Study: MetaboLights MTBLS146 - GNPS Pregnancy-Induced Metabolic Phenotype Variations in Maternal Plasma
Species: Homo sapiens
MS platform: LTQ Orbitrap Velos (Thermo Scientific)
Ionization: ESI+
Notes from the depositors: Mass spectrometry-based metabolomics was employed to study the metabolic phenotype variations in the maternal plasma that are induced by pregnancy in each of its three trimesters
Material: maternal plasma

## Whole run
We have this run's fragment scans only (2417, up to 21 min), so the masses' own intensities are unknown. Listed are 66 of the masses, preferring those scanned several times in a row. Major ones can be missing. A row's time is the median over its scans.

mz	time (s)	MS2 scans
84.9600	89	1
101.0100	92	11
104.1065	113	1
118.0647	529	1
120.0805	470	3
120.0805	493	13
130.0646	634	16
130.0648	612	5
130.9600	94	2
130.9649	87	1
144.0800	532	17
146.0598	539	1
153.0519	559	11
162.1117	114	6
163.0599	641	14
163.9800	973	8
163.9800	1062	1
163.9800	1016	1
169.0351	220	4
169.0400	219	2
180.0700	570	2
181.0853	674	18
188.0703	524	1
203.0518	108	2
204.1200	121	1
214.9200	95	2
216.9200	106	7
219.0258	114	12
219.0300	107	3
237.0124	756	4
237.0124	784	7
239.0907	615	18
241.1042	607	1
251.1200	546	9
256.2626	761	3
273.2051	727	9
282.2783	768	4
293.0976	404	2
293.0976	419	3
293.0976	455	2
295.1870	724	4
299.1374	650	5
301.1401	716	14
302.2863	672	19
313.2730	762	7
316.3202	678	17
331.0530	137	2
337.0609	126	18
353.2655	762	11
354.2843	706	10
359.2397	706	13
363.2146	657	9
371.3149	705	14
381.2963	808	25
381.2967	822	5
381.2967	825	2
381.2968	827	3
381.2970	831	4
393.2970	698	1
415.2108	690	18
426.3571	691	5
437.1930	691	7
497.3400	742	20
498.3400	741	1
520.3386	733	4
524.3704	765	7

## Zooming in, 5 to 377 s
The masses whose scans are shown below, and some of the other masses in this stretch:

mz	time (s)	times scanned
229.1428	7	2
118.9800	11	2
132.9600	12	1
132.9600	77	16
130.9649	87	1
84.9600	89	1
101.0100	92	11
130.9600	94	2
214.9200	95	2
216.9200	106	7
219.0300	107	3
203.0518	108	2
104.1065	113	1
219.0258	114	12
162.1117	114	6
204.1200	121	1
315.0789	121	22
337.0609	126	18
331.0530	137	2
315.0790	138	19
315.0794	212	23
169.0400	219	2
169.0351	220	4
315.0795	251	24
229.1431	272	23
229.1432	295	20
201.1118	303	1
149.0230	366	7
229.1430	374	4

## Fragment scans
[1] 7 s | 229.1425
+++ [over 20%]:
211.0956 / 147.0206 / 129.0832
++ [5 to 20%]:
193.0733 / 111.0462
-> Ion formula probably C12H21O4+. This scan alone may not settle the call. Much of the strong signal is not assigned to this ion.

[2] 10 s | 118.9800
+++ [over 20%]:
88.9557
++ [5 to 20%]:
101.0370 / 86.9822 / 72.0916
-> Reads as inorganic or metal-containing ion. Confidence 0.80.

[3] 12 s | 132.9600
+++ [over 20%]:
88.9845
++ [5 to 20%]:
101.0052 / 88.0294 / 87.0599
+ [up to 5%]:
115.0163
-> Reads as inorganic or metal-containing ion. This scan alone may not settle the call. Confidence 0.78.

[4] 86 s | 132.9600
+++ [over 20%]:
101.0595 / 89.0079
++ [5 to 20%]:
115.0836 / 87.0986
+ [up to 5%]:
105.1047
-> Reads as inorganic or metal-containing ion. This scan alone may not settle the call. Confidence 0.78.

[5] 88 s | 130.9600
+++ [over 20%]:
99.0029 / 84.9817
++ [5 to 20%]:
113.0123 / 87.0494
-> Reads as inorganic or metal-containing ion. This scan alone may not settle the call. Confidence 0.78.

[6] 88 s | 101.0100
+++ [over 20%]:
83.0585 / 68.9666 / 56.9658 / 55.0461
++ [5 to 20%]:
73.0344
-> Reads as inorganic or metal-containing ion. Confidence 0.80.

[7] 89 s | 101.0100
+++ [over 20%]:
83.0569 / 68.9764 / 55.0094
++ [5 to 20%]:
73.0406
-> Reads as inorganic or metal-containing ion. This scan alone may not settle the call. Confidence 0.78.

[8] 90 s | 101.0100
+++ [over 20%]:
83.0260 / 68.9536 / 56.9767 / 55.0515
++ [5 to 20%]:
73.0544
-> Reads as inorganic or metal-containing ion. This scan alone may not settle the call. Confidence 0.78.

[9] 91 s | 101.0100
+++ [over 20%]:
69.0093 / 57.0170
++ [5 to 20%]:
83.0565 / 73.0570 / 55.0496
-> Reads as inorganic or metal-containing ion. This scan alone may not settle the call. Confidence 0.78.

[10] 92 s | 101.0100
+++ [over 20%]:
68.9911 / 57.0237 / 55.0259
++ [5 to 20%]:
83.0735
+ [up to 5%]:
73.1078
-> Reads as inorganic or metal-containing ion. This scan alone may not settle the call. Confidence 0.78.

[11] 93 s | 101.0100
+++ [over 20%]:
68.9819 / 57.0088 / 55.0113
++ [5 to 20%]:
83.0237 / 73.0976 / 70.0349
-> Reads as inorganic or metal-containing ion. This scan alone may not settle the call. Confidence 0.78.

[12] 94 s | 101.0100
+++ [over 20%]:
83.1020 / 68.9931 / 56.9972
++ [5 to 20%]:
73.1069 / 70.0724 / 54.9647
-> Reads as inorganic or metal-containing ion. This scan alone may not settle the call. Confidence 0.78.

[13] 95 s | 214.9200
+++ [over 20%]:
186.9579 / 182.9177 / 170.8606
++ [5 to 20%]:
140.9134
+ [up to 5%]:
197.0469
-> Reads as inorganic or metal-containing ion. Confidence 0.65.

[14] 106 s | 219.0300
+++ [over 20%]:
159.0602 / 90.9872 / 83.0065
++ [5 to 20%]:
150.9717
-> Reads as inorganic or metal-containing ion. This scan alone may not settle the call. Confidence 0.78.

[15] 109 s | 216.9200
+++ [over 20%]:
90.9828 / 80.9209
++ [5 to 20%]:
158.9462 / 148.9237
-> Reads as inorganic or metal-containing ion. Confidence 0.80.

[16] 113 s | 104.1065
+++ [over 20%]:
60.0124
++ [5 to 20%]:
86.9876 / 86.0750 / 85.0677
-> Composition C5H14NO+; not identified further. This scan alone may not settle the call. Much of the strong signal is not assigned to this ion.

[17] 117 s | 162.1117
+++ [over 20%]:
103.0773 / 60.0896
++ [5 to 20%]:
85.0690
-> Ion formula probably C7H16NO3+. This scan alone may not settle the call. Much of the strong signal is not assigned to this ion.

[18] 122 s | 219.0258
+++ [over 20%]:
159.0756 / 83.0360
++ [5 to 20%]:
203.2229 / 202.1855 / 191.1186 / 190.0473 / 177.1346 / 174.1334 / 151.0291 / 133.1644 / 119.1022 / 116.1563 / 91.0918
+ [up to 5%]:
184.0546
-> Reads as inorganic or metal-containing ion. This scan alone may not settle the call. Confidence 0.76.

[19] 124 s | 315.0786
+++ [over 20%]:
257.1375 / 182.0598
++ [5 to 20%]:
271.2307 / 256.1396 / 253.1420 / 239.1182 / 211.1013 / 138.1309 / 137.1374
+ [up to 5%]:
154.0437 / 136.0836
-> Ion formula probably C10H16N2NaO8+. This scan alone may not settle the call. Much of the strong signal is not assigned to this ion.

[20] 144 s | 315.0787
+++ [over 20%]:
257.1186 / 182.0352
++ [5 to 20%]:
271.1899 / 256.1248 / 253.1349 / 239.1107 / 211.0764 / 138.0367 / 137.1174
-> Ion formula probably C10H16N2NaO8+. This scan alone may not settle the call. Much of the strong signal is not assigned to this ion.

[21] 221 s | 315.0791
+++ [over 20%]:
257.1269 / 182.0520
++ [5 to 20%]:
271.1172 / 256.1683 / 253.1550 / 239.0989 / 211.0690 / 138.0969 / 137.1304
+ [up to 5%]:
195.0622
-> Ion formula probably C10H16N2NaO8+. This scan alone may not settle the call. Much of the strong signal is not assigned to this ion.

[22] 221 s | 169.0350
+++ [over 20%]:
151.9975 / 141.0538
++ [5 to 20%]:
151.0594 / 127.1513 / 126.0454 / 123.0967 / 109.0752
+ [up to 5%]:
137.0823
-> Ion formula probably C5H5N4O3+. This scan alone may not settle the call. Much of the strong signal is not assigned to this ion.

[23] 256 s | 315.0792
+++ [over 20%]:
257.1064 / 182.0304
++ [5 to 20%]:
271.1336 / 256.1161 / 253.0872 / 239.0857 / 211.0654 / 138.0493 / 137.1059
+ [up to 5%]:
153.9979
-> Composition C10H16N2NaO8+; not identified further. This scan alone may not settle the call. Much of the strong signal is not assigned to this ion.

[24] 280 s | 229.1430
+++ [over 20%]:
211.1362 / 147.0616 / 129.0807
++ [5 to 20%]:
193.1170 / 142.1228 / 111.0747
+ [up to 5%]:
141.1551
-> Ion formula probably C12H21O4+. This scan alone may not settle the call. Much of the strong signal is not assigned to this ion.

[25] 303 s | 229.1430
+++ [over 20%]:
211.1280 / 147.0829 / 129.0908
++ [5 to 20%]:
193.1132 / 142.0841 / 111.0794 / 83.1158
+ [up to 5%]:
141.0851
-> Ion formula probably C12H21O4+. This scan alone may not settle the call. Much of the strong signal is not assigned to this ion.

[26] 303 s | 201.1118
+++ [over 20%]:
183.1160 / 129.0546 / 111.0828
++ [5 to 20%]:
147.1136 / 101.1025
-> Ion formula probably C10H17O4+. This scan alone may not settle the call. Much of the strong signal is not assigned to this ion.

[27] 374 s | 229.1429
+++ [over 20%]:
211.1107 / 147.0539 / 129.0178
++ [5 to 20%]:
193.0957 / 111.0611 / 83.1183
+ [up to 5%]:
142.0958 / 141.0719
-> Composition C12H21O4+; not identified further. This scan alone may not settle the call. Much of the strong signal is not assigned to this ion.

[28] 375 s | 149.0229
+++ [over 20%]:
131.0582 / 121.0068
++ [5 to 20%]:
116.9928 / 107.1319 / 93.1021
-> Ion formula probably C8H5O3+. This scan alone may not settle the call. Much of the strong signal is not assigned to this ion.

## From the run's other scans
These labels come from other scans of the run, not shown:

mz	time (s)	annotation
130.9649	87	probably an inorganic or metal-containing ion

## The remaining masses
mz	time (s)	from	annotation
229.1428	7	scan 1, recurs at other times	tentatively C12H21O4+ (the spectrum may be mixed) (perhaps background, or a peak's tail)
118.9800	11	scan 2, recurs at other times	probably an inorganic or metal-containing ion (perhaps background, or a peak's tail)
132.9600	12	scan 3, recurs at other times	probably an inorganic or metal-containing ion (perhaps background, or a peak's tail)
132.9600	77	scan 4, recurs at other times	probably an inorganic or metal-containing ion (perhaps background, or a peak's tail)
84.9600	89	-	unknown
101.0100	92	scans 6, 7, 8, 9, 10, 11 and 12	probably an inorganic or metal-containing ion
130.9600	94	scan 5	probably an inorganic or metal-containing ion
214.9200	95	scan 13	probably an inorganic or metal-containing ion
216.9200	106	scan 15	probably an inorganic or metal-containing ion
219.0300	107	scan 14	probably an inorganic or metal-containing ion
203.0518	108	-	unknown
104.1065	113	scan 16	probably C5H14NO+ (the spectrum may be mixed)
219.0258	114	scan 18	probably an inorganic or metal-containing ion
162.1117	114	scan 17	tentatively C7H16NO3+ (the spectrum may be mixed)
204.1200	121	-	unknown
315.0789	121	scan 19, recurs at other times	tentatively C10H16N2NaO8+ (the spectrum may be mixed) (perhaps background, or a peak's tail)
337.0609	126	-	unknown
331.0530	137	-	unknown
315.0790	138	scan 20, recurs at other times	tentatively C10H16N2NaO8+ (the spectrum may be mixed) (perhaps background, or a peak's tail)
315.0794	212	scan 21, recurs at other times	tentatively C10H16N2NaO8+ (the spectrum may be mixed) (perhaps background, or a peak's tail)
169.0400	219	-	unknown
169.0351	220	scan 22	tentatively C5H5N4O3+ (the spectrum may be mixed)
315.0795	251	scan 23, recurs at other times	probably C10H16N2NaO8+ (the spectrum may be mixed) (perhaps background, or a peak's tail)
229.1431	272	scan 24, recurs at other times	tentatively C12H21O4+ (the spectrum may be mixed) (perhaps background, or a peak's tail)
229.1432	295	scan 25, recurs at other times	tentatively C12H21O4+ (the spectrum may be mixed) (perhaps background, or a peak's tail)
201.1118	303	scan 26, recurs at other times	tentatively C10H17O4+ (the spectrum may be mixed) (perhaps background, or a peak's tail)
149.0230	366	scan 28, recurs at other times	tentatively C8H5O3+ (the spectrum may be mixed) (perhaps background, or a peak's tail)
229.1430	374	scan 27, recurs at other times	probably C12H21O4+ (the spectrum may be mixed) (perhaps background, or a peak's tail)